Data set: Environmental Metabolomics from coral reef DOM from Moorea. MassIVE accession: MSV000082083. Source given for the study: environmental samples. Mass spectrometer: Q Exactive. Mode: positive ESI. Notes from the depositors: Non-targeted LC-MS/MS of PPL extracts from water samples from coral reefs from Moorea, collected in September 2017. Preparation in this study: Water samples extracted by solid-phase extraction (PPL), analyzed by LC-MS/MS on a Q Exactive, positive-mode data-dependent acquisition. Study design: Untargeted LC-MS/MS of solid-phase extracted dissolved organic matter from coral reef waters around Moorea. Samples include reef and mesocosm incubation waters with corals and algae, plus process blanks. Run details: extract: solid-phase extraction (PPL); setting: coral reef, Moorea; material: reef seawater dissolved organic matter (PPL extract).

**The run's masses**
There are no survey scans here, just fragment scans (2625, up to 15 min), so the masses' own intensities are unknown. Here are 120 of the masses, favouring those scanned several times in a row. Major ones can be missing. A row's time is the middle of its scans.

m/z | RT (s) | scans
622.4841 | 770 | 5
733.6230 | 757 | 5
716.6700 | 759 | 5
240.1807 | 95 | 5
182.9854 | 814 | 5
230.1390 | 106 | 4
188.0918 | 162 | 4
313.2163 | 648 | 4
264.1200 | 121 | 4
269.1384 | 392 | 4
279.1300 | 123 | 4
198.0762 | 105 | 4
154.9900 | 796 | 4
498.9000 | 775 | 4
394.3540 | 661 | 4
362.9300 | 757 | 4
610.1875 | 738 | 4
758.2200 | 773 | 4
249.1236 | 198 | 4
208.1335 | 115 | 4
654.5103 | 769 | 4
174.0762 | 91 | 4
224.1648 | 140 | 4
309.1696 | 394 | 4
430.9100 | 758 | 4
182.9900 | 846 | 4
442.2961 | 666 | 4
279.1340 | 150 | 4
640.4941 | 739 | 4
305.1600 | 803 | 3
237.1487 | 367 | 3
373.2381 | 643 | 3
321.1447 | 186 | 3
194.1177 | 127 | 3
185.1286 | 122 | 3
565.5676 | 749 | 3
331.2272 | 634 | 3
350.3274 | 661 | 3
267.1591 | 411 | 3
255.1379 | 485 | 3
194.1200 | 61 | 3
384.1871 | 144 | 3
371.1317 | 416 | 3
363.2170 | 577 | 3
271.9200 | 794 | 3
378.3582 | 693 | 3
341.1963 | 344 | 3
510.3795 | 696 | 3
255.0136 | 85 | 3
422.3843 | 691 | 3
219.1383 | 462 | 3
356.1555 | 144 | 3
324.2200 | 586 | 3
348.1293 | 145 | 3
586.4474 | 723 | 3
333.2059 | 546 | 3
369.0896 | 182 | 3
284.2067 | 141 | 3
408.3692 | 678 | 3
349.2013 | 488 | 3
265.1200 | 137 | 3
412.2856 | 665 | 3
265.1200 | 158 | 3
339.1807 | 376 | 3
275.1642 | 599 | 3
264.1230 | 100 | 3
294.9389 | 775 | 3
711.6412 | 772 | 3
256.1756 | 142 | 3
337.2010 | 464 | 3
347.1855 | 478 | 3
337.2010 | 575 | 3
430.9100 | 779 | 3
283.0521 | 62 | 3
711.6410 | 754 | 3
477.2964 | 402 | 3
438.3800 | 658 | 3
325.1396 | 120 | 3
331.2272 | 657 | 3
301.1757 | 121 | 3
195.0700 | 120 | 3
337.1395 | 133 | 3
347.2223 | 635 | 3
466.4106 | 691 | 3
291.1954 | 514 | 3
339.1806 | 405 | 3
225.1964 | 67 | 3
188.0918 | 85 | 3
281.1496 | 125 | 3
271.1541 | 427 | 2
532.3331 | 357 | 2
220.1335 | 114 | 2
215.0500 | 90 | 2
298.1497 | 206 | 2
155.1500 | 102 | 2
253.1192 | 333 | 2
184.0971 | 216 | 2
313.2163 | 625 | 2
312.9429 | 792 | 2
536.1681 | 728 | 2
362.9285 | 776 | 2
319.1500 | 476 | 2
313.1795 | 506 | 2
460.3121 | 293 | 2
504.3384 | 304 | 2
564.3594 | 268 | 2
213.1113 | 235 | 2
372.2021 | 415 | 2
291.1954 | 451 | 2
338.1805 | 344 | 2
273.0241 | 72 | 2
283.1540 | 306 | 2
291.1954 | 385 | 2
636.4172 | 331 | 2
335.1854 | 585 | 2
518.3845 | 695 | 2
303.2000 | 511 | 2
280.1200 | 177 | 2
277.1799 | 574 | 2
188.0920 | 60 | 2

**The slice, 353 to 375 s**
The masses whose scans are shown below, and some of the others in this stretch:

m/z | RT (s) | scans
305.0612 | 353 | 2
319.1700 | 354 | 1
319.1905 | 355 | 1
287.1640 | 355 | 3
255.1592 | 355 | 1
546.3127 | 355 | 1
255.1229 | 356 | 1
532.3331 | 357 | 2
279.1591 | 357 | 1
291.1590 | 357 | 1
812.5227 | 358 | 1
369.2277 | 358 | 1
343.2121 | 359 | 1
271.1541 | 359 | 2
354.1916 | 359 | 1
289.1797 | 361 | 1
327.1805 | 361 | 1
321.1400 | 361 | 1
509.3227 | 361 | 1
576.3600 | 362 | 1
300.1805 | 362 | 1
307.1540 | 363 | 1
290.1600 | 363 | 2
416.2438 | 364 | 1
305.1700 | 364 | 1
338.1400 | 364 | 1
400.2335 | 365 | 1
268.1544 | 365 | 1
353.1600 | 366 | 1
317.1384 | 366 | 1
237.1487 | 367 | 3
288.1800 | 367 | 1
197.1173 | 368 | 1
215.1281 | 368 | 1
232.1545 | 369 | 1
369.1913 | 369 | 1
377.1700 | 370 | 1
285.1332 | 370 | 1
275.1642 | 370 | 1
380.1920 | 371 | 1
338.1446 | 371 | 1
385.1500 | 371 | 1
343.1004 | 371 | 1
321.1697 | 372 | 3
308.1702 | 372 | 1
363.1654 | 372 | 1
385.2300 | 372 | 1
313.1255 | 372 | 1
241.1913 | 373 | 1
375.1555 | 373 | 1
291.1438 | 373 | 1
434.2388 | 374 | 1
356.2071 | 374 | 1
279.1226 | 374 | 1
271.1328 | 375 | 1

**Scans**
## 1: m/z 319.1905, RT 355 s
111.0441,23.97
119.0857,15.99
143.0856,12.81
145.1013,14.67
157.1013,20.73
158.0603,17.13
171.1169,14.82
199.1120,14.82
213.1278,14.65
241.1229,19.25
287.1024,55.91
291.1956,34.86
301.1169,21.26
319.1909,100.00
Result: Best ion formula, uncertain: C19H27O4+. Confidence 0.90.
Peak formulas, by exact mass: 111.0441 C6H7O2+ | 119.0857 C9H11+ | 143.0856 C11H11+ | 157.1013 C12H13+ | 171.1169 C13H15+ | 199.1120 C14H15O+ | 213.1278 C15H17O+ | 241.1229 C16H17O2+ | 291.1956 C18H27O3+ | 319.1909 C19H27O4+ (precursor)

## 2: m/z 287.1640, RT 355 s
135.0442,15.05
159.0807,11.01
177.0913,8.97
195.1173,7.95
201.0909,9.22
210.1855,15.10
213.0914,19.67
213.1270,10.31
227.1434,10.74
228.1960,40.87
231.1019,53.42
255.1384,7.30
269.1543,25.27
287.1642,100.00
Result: C18H23O3+; most likely C18H22O3 as [M+H]+. No structure assigned. Confidence 0.78.
Peak formulas, by exact mass: 135.0442 C8H7O2+ | 159.0807 C11H11O+ | 177.0913 C11H13O2+ | 195.1173 C15H15+ | 201.0909 C13H13O2+ | 213.0914 C14H13O2+ | 213.1270 C15H17O+ | 227.1434 C16H19O+ | 231.1019 C14H15O3+ | 255.1384 C17H19O2+ | 269.1543 C18H21O2+ | 287.1642 C18H23O3+ (precursor)

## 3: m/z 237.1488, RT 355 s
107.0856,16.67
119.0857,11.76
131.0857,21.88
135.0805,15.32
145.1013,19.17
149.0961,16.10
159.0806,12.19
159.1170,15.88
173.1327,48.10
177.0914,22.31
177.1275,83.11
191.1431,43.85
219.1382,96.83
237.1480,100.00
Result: The ion is C14H21O3+. Confidence 1.00.
Peak formulas, by exact mass: 107.0856 C8H11+ | 119.0857 C9H11+ | 135.0805 C9H11O+ | 149.0961 C10H13O+ | 159.0806 C11H11O+ | 159.1170 C12H15+ | 173.1327 C13H17+ | 177.0914 C11H13O2+ | 177.1275 C12H17O+ | 191.1431 C13H19O+ | 219.1382 C14H19O2+ | 237.1480 C14H21O3+ (precursor)

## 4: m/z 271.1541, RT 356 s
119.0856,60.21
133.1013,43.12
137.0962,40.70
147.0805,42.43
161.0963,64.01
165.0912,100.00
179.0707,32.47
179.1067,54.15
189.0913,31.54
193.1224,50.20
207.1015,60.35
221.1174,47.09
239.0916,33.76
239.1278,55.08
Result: C14H23O5+; most likely C14H22O5 as [M+H]+. No structure assigned. Confidence 0.95.
Peak formulas, by exact mass: 119.0856 C9H11+ | 133.1013 C10H13+ | 137.0962 C9H13O+ | 147.0805 C10H11O+ | 161.0963 C11H13O+ | 165.0912 C10H13O2+ | 179.1067 C11H15O2+ | 189.0913 C12H13O2+ | 193.1224 C12H17O2+ | 207.1015 C12H15O3+ | 221.1174 C13H17O3+ | 239.1278 C13H19O4+

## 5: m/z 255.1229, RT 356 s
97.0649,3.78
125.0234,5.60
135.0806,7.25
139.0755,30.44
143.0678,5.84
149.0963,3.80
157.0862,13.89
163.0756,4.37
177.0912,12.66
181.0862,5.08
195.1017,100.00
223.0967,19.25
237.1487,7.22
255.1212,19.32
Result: C13H19O5+; most likely C13H18O5 as [M+H]+. No structure assigned. Confidence 0.94.
Peak formulas, by exact mass: 125.0234 C6H5O3+ | 135.0806 C9H11O+ | 139.0755 C8H11O2+ | 157.0862 C8H13O3+ | 163.0756 C10H11O2+ | 177.0912 C11H13O2+ | 181.0862 C10H13O3+ | 195.1017 C11H15O3+ | 223.0967 C12H15O4+ | 255.1212 C13H19O5+ (precursor)

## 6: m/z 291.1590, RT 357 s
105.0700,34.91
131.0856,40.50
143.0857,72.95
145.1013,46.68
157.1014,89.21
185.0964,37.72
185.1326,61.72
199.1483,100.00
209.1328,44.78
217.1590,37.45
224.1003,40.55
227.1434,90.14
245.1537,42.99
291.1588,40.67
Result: Level 3: related to the [M+H]+ ion of Burrodin, C=C1C(=O)OC2CC(C)C3C(O)CC(=O)C3(C)CC12, with +C2H2 (+26.0157 Da). (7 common, 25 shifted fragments) Formula C17H22O4, [M+H]+. The formula is firmer than the structure.
Peak formulas, by exact mass: 105.0700 C8H9+ | 143.0857 C11H11+ | 157.1014 C12H13+ | 185.0964 C13H13O+ | 185.1326 C14H17+ | 199.1483 C15H19+ | 209.1328 C16H17+ | 217.1590 C15H21O+ | 227.1434 C16H19O+ | 245.1537 C16H21O2+ | 291.1588 C17H23O4+ (precursor)

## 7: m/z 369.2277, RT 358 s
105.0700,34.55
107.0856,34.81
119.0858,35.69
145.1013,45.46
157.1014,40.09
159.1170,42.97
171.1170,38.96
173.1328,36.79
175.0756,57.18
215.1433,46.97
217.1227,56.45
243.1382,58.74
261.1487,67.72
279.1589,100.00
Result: C20H33O6+; most likely C20H32O6 as [M+H]+. No structure assigned. Confidence 0.82.
Peak formulas, by exact mass: 105.0700 C8H9+ | 107.0856 C8H11+ | 119.0858 C9H11+ | 157.1014 C12H13+ | 159.1170 C12H15+ | 171.1170 C13H15+ | 173.1328 C13H17+ | 175.0756 C11H11O2+ | 279.1589 C16H23O4+

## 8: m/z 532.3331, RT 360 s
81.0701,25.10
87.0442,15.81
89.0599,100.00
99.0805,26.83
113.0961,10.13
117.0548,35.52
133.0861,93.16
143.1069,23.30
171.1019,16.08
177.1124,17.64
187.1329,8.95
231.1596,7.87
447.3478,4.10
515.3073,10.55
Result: C23H50NO12+; most likely C23H46O12 as [M+NH4]+. No structure assigned. Confidence 0.98.
Peak formulas, by exact mass: 81.0701 C6H9+ | 87.0442 C4H7O2+ | 89.0599 C4H9O2+ | 99.0805 C6H11O+ | 113.0961 C7H13O+ | 117.0548 C5H9O3+ | 133.0861 C6H13O3+ | 143.1069 C8H15O2+ | 171.1019 C9H15O3+ | 177.1124 C8H17O4+ | 187.1329 C10H19O3+ | 231.1596 C12H23O4+ | 515.3073 C23H47O12+

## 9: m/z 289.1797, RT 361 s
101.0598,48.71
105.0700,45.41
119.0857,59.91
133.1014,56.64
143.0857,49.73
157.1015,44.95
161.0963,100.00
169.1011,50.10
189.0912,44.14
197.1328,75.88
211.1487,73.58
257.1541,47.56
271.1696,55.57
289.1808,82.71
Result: The ion is C18H25O3+. Confidence 1.00.
Peak formulas, by exact mass: 101.0598 C5H9O2+ | 105.0700 C8H9+ | 119.0857 C9H11+ | 133.1014 C10H13+ | 143.0857 C11H11+ | 157.1015 C12H13+ | 161.0963 C11H13O+ | 169.1011 C13H13+ | 189.0912 C12H13O2+ | 197.1328 C15H17+ | 211.1487 C16H19+ | 257.1541 C17H21O2+ | 271.1696 C18H23O2+ | 289.1808 C18H25O3+ (precursor)

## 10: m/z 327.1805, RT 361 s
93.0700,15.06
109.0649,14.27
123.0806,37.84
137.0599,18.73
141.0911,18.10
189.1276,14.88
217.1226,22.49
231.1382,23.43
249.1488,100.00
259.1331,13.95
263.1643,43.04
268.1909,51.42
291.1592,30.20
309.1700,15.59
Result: C17H27O6+; most likely C17H26O6 as [M+H]+. No structure assigned. Confidence 0.95.
Peak formulas, by exact mass: 93.0700 C7H9+ | 109.0649 C7H9O+ | 123.0806 C8H11O+ | 137.0599 C8H9O2+ | 141.0911 C8H13O2+ | 189.1276 C13H17O+ | 217.1226 C14H17O2+ | 231.1382 C15H19O2+ | 249.1488 C15H21O3+ | 259.1331 C16H19O3+ | 263.1643 C16H23O3+ | 291.1592 C17H23O4+ | 309.1700 C17H25O5+

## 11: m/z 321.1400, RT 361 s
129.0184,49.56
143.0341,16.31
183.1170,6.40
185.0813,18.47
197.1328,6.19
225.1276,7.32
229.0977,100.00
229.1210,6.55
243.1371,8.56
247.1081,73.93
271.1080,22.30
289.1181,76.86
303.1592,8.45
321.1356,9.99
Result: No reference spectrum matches. No confident formula.

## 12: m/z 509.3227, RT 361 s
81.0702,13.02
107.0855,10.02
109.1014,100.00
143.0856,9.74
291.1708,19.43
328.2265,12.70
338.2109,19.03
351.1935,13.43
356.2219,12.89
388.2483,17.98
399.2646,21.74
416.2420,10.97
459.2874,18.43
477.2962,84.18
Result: Best ion formula, uncertain: C27H45N2O7+. Confidence 0.72.
Peak formulas, by exact mass: 81.0702 C6H9+ | 107.0855 C8H11+ | 109.1014 C8H13+ | 143.0856 C11H11+ | 291.1708 C16H23N2O3+ | 328.2265 C21H30NO2+ | 388.2483 C23H34NO4+ | 399.2646 C24H35N2O3+ | 459.2874 C26H39N2O5+ | 477.2962 C26H41N2O6+

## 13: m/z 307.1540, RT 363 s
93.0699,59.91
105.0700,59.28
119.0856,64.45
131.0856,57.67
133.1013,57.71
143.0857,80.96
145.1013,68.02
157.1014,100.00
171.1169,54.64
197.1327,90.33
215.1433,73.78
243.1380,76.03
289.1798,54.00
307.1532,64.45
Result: The ion is C17H23O5+. Confidence 1.00.
Peak formulas, by exact mass: 93.0699 C7H9+ | 105.0700 C8H9+ | 119.0856 C9H11+ | 133.1013 C10H13+ | 143.0857 C11H11+ | 157.1014 C12H13+ | 171.1169 C13H15+ | 197.1327 C15H17+ | 215.1433 C15H19O+ | 243.1380 C16H19O2+ | 307.1532 C17H23O5+ (precursor)

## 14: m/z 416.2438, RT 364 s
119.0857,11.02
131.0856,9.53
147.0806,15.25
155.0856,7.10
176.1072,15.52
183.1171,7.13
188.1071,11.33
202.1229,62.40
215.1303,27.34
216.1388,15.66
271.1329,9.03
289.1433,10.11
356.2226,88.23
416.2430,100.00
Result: The ion is C24H34NO5+. Confidence 0.98.
Peak formulas, by exact mass: 119.0857 C9H11+ | 147.0806 C10H11O+ | 155.0856 C12H11+ | 176.1072 C11H14NO+ | 183.1171 C14H15+ | 188.1071 C12H14NO+ | 202.1229 C13H16NO+ | 215.1303 C14H17NO+• | 216.1388 C14H18NO+ | 271.1329 C17H19O3+ | 289.1433 C17H21O4+ | 356.2226 C22H30NO3+ | 416.2430 C24H34NO5+ (precursor)

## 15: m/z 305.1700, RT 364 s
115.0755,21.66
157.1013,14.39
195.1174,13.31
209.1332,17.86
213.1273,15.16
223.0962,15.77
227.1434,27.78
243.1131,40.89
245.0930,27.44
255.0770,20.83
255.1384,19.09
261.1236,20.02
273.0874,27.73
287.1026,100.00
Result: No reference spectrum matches. No confident formula. By mass alone: 157.1013 C12H13+, 115.0755 C6H11O2+.

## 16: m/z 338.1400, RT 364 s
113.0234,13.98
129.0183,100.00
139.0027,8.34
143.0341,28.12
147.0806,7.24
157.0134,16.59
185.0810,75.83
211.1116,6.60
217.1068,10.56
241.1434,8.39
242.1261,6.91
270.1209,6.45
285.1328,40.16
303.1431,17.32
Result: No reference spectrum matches. No confident formula. By mass alone: 143.0341 C6H7O4+, 129.0183 C5H5O4+, 113.0234 C5H5O3+.

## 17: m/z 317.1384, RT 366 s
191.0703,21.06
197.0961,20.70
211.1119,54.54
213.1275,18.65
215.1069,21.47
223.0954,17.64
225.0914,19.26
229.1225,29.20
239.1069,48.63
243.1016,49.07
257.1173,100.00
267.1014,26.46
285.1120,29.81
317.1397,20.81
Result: The ion is C18H21O5+. Confidence 1.00.
Peak formulas, by exact mass: 191.0703 C11H11O3+ | 197.0961 C14H13O+ | 211.1119 C15H15O+ | 213.1275 C15H17O+ | 215.1069 C14H15O2+ | 225.0914 C15H13O2+ | 229.1225 C15H17O2+ | 239.1069 C16H15O2+ | 243.1016 C15H15O3+ | 257.1173 C16H17O3+ | 267.1014 C17H15O3+ | 285.1120 C17H17O4+ | 317.1397 C18H21O5+ (precursor)

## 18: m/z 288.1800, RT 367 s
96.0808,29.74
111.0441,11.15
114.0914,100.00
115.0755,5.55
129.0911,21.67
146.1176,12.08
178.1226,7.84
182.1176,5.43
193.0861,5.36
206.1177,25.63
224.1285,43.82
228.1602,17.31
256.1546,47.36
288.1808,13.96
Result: C14H26NO5+; most likely C14H25NO5 as [M+H]+. No structure assigned. Confidence 0.99. Class: Fatty Acyls.
Possible structures for C14H25NO5 [M+H]+ (probability): COC(=O)CCCCCNC(=O)CCCCCC(=O)O (in silico): 0.10 | COC(=O)CCCCCNC(=O)CCCCC(=O)OC (in silico): 0.05 | not listed: 0.85
Peak formulas, by exact mass: 96.0808 C6H10N+ | 111.0441 C6H7O2+ | 114.0914 C6H12NO+ | 115.0755 C6H11O2+ | 129.0911 C7H13O2+ | 146.1176 C7H16NO2+ | 178.1226 C11H16NO+ | 182.1176 C10H16NO2+ | 193.0861 C11H13O3+ | 206.1177 C12H16NO2+ | 224.1285 C12H18NO3+ | 228.1602 C12H22NO3+ | 256.1546 C13H22NO4+ | 288.1808 C14H26NO5+ (precursor)

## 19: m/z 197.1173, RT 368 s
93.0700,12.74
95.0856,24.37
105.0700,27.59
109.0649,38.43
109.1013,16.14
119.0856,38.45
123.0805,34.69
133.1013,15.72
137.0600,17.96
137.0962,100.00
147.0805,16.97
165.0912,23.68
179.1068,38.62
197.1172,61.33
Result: The ion is C11H17O3+. Confidence 1.00.
Peak formulas, by exact mass: 93.0700 C7H9+ | 95.0856 C7H11+ | 105.0700 C8H9+ | 109.0649 C7H9O+ | 109.1013 C8H13+ | 119.0856 C9H11+ | 123.0805 C8H11O+ | 133.1013 C10H13+ | 137.0600 C8H9O2+ | 137.0962 C9H13O+ | 147.0805 C10H11O+ | 165.0912 C10H13O2+ | 179.1068 C11H15O2+ | 197.1172 C11H17O3+ (precursor)

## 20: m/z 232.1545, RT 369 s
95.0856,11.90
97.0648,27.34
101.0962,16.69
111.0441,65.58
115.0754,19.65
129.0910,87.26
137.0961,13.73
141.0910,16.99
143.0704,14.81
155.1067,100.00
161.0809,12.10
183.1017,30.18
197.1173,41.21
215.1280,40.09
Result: The ion is C11H22NO4+. Confidence 1.00.
Peak formulas, by exact mass: 95.0856 C7H11+ | 97.0648 C6H9O+ | 101.0962 C6H13O+ | 111.0441 C6H7O2+ | 115.0754 C6H11O2+ | 129.0910 C7H13O2+ | 137.0961 C9H13O+ | 141.0910 C8H13O2+ | 143.0704 C7H11O3+ | 155.1067 C9H15O2+ | 161.0809 C7H13O4+ | 183.1017 C10H15O3+ | 197.1173 C11H17O3+ | 215.1280 C11H19O4+

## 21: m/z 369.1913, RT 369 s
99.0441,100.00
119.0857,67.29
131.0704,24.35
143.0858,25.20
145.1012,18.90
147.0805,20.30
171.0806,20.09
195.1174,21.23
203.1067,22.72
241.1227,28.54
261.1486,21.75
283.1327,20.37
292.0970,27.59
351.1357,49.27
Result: Best ion formula, uncertain: C19H29O7+. This ion alone may not settle the call. Confidence 0.78.
Peak formulas, by exact mass: 99.0441 C5H7O2+ | 119.0857 C9H11+ | 131.0704 C6H11O3+ | 143.0858 C11H11+ | 147.0805 C10H11O+ | 171.0806 C12H11O+ | 195.1174 C15H15+ | 203.1067 C13H15O2+ | 241.1227 C16H17O2+ | 261.1486 C16H21O3+ | 283.1327 C18H19O3+

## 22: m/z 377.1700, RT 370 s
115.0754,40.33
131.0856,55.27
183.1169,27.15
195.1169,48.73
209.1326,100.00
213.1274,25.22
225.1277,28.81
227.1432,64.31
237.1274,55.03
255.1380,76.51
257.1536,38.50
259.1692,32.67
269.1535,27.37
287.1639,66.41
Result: Reads as calcium adduct ion (CaC13H32NO7Na+). Confidence 0.51.

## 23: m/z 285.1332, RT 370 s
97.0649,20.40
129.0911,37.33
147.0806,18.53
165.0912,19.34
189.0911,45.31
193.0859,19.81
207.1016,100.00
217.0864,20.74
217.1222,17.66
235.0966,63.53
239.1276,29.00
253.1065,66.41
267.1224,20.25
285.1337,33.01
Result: C14H21O6+; most likely C14H20O6 as [M+H]+. No structure assigned. Confidence 0.88.
Peak formulas, by exact mass: 97.0649 C6H9O+ | 129.0911 C7H13O2+ | 147.0806 C10H11O+ | 165.0912 C10H13O2+ | 189.0911 C12H13O2+ | 193.0859 C11H13O3+ | 207.1016 C12H15O3+ | 217.0864 C13H13O3+ | 235.0966 C13H15O4+ | 239.1276 C13H19O4+ | 253.1065 C13H17O5+ | 267.1224 C14H19O5+ | 285.1337 C14H21O6+ (precursor)

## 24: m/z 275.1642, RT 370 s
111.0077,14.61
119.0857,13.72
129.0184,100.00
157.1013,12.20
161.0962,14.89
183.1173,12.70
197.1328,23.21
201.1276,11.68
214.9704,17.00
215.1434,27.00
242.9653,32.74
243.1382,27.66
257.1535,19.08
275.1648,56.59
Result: The ion is C17H23O3+. Confidence 1.00.
Peak formulas, by exact mass: 111.0077 C5H3O3+ | 119.0857 C9H11+ | 157.1013 C12H13+ | 161.0962 C11H13O+ | 183.1173 C14H15+ | 197.1328 C15H17+ | 201.1276 C14H17O+ | 215.1434 C15H19O+ | 243.1382 C16H19O2+ | 257.1535 C17H21O2+ | 275.1648 C17H23O3+ (precursor)

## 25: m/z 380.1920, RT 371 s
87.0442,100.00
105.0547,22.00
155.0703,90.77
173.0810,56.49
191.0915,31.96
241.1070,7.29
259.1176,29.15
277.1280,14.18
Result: Likely CC(O)CC(=O)OC(C)CC(=O)OC(C)CC(=O)OC(C)CC(=O)O (C16H26O9, [M+NH4]+). Confidence 0.71. Class: Carboxylic acids and derivatives.
Possible structures for C16H26O9 [M+NH4]+ (probability): CC(O)CC(=O)OC(C)CC(=O)OC(C)CC(=O)OC(C)CC(=O)O: 0.71 | not listed: 0.29
Peak formulas, by exact mass: 87.0442 C4H7O2+ | 105.0547 C4H9O3+ | 155.0703 C8H11O3+ | 173.0810 C8H13O4+ | 191.0915 C8H15O5+ | 259.1176 C12H19O6+ | 277.1280 C12H21O7+

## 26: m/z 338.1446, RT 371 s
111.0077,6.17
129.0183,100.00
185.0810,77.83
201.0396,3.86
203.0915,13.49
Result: C13H24NO9+; most likely C13H20O9 as [M+NH4]+. No structure assigned. Confidence 0.99.
Possible structures for C13H20O9 [M+NH4]+ (probability): CCCCOC(=O)CC(O)(CC(=O)OC(C)C(=O)O)C(=O)O (in silico): 0.10 | CCOC(=O)CC(O)(CC(=O)OCC(=O)OC)C(=O)OCC: 0.04 | not listed: 0.86
Peak formulas, by exact mass: 111.0077 C5H3O3+ | 129.0183 C5H5O4+ | 185.0810 C9H13O4+ | 203.0915 C9H15O5+

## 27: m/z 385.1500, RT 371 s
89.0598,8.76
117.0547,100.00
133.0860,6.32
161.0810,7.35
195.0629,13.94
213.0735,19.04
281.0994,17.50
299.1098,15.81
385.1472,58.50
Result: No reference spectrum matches. No confident formula. By mass alone: 161.0810 C7H13O4+, 133.0860 C6H13O3+, 117.0547 C5H9O3+, 89.0598 C4H9O2+.

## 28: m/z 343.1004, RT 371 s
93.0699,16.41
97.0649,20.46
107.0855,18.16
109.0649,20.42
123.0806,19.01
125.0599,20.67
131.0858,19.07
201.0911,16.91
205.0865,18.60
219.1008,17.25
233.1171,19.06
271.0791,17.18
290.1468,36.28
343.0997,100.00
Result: Comes out with scan 26, and together they fit one molecule, C13H20O9, as [M+NH4]+ there and [M+Na]+ here. The ion is then C13H20NaO9+.
Peak formulas, by exact mass: 93.0699 C7H9+ | 97.0649 C6H9O+ | 107.0855 C8H11+ | 109.0649 C7H9O+ | 123.0806 C8H11O+ | 125.0599 C7H9O2+ | 205.0865 C12H13O3+ | 271.0791 C10H16NaO7+ | 343.0997 C13H20NaO9+ (precursor)

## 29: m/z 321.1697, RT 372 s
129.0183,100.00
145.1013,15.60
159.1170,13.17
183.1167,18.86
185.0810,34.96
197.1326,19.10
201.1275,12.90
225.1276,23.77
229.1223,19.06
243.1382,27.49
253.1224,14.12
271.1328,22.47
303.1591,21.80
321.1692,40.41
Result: The ion is C18H25O5+. Confidence 0.97.
Peak formulas, by exact mass: 129.0183 C5H5O4+ | 159.1170 C12H15+ | 183.1167 C14H15+ | 185.0810 C9H13O4+ | 197.1326 C15H17+ | 201.1275 C14H17O+ | 225.1276 C16H17O+ | 229.1223 C15H17O2+ | 243.1382 C16H19O2+ | 253.1224 C17H17O2+ | 271.1328 C17H19O3+ | 303.1591 C18H23O4+ | 321.1692 C18H25O5+ (precursor)

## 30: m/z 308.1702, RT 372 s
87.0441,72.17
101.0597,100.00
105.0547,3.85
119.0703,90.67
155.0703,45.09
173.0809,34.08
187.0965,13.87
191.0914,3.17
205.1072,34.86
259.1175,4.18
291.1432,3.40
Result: Tentatively COC(=O)CC(C)OC(=O)CC(C)OC(=O)CC(C)O (C13H22O7, [M+NH4]+). Confidence 0.51. Class: Carboxylic acids and derivatives.
Possible structures for C13H22O7 [M+NH4]+ (probability): COC(=O)CC(C)OC(=O)CC(C)OC(=O)CC(C)O: 0.51 | not listed: 0.49
Peak formulas, by exact mass: 87.0441 C4H7O2+ | 101.0597 C5H9O2+ | 119.0703 C5H11O3+ | 155.0703 C8H11O3+ | 173.0809 C8H13O4+ | 187.0965 C9H15O4+ | 205.1072 C9H17O5+ | 259.1175 C12H19O6+

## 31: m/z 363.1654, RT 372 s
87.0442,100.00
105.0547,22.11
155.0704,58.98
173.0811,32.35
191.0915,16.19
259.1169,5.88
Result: Elutes with scan 25, and the two masses fit one molecule, C16H26O9, as [M+NH4]+ there and [M+H]+ here. Tentatively CC(O)CC(=O)OC(C)CC(=O)OC(C)CC(=O)OC(C)CC(=O)O (C16H26O9, [M+H]+). Confidence 0.63. Class: Carboxylic acids and derivatives.
Possible structures for C16H26O9 [M+H]+ (probability): CC(O)CC(=O)OC(C)CC(=O)OC(C)CC(=O)OC(C)CC(=O)O: 0.63 | not listed: 0.37
Peak formulas, by exact mass: 87.0442 C4H7O2+ | 105.0547 C4H9O3+ | 155.0704 C8H11O3+ | 173.0811 C8H13O4+ | 191.0915 C8H15O5+

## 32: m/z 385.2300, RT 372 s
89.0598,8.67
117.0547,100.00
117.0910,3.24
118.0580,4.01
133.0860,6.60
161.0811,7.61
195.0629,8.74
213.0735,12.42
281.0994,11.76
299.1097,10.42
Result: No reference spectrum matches. No confident formula. By mass alone: 161.0811 C7H13O4+, 133.0860 C6H13O3+, 117.0547 C5H9O3+, 89.0598 C4H9O2+.

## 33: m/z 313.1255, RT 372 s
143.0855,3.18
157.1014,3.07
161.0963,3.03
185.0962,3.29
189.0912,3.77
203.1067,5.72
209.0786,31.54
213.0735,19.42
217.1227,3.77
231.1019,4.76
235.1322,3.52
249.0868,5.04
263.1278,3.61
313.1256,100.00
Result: Comes out with scan 30, and together they fit one molecule, C13H22O7, as [M+NH4]+ there and [M+Na]+ here. So this ion is probably C13H22NaO7+.
Peak formulas, by exact mass: 143.0855 C11H11+ | 157.1014 C12H13+ | 161.0963 C11H13O+ | 189.0912 C12H13O2+ | 209.0786 C9H14NaO4+ | 213.0735 C8H14NaO5+ | 313.1256 C13H22NaO7+ (precursor)

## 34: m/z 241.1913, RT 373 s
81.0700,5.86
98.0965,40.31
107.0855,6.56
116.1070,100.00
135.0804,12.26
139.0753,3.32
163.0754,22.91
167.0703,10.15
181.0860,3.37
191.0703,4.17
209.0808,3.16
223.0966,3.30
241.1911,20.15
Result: C13H25N2O2+; most likely C13H24N2O2 as [M+H]+. No structure assigned. Confidence 0.90.
Peak formulas, by exact mass: 81.0700 C6H9+ | 98.0965 C6H12N+ | 107.0855 C8H11+ | 116.1070 C6H14NO+ | 241.1911 C13H25N2O2+ (precursor)

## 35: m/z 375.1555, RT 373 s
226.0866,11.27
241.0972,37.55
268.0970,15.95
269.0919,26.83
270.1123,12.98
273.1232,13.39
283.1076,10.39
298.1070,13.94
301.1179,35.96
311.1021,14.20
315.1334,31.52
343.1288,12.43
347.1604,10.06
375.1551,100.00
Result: C19H23N2O6+; most likely C19H22N2O6 as [M+H]+. No structure assigned. Confidence 0.92.
Peak formulas, by exact mass: 226.0866 C14H12NO2+ | 241.0972 C14H13N2O2+ | 268.0970 C16H14NO3+ | 269.0919 C15H13N2O3+ | 270.1123 C16H16NO3+ | 273.1232 C15H17N2O3+ | 283.1076 C16H15N2O3+ | 298.1070 C17H16NO4+ | 301.1179 C16H17N2O4+ | 311.1021 C17H15N2O4+ | 315.1334 C17H19N2O4+ | 343.1288 C18H19N2O5+ | 347.1604 C18H23N2O5+ | 375.1551 C19H23N2O6+ (precursor)

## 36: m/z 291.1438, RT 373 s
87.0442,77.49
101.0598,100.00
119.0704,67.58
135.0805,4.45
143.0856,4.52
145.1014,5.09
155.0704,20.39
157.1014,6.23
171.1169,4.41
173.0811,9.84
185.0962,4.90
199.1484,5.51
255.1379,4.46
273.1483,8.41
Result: Appears at about the same time as scan 30, and together they fit one molecule, C13H22O7, as [M+NH4]+ there and [M+H]+ here. So this ion is probably C13H23O7+.
Peak formulas, by exact mass: 87.0442 C4H7O2+ | 101.0598 C5H9O2+ | 119.0704 C5H11O3+ | 135.0805 C9H11O+ | 143.0856 C11H11+ | 155.0704 C8H11O3+ | 157.1014 C12H13+ | 173.0811 C8H13O4+

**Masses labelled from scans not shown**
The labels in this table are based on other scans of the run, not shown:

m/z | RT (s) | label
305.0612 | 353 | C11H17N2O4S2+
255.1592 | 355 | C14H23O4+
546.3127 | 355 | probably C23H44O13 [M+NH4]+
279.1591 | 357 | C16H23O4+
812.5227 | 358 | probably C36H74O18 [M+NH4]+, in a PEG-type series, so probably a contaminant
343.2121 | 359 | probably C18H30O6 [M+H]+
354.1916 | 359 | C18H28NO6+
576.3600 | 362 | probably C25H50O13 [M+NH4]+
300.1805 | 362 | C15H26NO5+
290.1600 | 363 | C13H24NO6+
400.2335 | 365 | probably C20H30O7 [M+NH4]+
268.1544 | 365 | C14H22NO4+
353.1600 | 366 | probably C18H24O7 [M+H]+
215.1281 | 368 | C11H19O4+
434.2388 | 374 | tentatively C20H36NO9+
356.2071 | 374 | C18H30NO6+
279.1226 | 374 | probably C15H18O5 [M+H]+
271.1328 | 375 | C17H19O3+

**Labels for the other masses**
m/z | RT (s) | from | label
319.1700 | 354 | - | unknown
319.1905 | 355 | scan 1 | tentatively C19H27O4+
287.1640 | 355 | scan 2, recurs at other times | probably C18H22O3 [M+H]+ (perhaps background, or a peak's tail)
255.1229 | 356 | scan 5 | probably C13H18O5 [M+H]+
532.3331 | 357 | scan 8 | probably C23H46O12 [M+NH4]+
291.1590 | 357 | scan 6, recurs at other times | probably C17H22O4 [M+H]+ (perhaps background, or a peak's tail)
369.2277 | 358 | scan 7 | probably C20H32O6 [M+H]+
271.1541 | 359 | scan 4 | probably C14H22O5 [M+H]+
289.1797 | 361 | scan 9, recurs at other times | C18H25O3+ (perhaps background, or a peak's tail)
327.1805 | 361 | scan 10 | probably C17H26O6 [M+H]+
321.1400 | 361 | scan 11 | unknown
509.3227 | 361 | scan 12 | tentatively C27H45N2O7+
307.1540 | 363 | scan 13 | C17H23O5+
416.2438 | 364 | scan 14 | C24H34NO5+
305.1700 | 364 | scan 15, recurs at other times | unknown (perhaps background, or a peak's tail)
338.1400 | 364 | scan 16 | unknown
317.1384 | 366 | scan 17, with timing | probably [M+H-2H2O]+ of the molecule that gives 353.1600 (C18H24O7)
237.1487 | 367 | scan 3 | C14H21O3+
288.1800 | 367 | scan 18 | probably C14H25NO5 [M+H]+
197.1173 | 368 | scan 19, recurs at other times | C11H17O3+ (perhaps background, or a peak's tail)
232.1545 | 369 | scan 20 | C11H22NO4+
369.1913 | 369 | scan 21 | tentatively C19H29O7+
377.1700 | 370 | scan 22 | probably a calcium adduct ion
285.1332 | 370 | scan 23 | probably C14H20O6 [M+H]+
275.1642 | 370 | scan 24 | C17H23O3+
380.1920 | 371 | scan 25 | likely CC(O)CC(=O)OC(C)CC(=O)OC(C)CC(=O)OC(C)CC(=O)O, C16H26O9 [M+NH4]+
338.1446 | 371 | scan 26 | probably C13H20O9 [M+NH4]+
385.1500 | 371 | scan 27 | unknown
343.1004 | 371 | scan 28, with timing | probably [M+Na]+ of the molecule that gives 338.1446 (C13H20O9)
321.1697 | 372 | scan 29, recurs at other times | C18H25O5+ (perhaps background, or a peak's tail)
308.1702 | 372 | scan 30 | tentatively COC(=O)CC(C)OC(=O)CC(C)OC(=O)CC(C)O, C13H22O7 [M+NH4]+
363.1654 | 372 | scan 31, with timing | probably [M+H]+ of the molecule that gives 380.1920 (C16H26O9)
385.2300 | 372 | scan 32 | unknown
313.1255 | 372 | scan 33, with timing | probably [M+Na]+ of the molecule that gives 308.1702 (tentatively COC(=O)CC(C)OC(=O)CC(C)OC(=O)CC(C)O)
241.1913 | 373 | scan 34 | probably C13H24N2O2 [M+H]+
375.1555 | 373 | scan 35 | probably C19H22N2O6 [M+H]+
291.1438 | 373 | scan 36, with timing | probably [M+H]+ of the molecule that gives 308.1702 (tentatively COC(=O)CC(C)OC(=O)CC(C)OC(=O)CC(C)O)

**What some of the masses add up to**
- At 366 s, 2 masses probably come from one molecule, C18H24O7: 353.1600 [M+H]+ and 317.1384 [M+H-2H2O]+.
- At 371 s, 2 masses probably come from one molecule, likely CC(O)CC(=O)OC(C)CC(=O)OC(C)CC(=O)OC(C)CC(=O)O (C16H26O9): 380.1920 [M+NH4]+ and 363.1654 [M+H]+.
- At 371 s, 2 masses probably come from one molecule, C13H20O9: 338.1446 [M+NH4]+ and 343.1004 [M+Na]+.
- At 372 s, 3 masses probably come from one molecule, tentatively COC(=O)CC(C)OC(=O)CC(C)OC(=O)CC(C)O (C13H22O7): 308.1702 [M+NH4]+, 291.1438 [M+H]+ and 313.1255 [M+Na]+.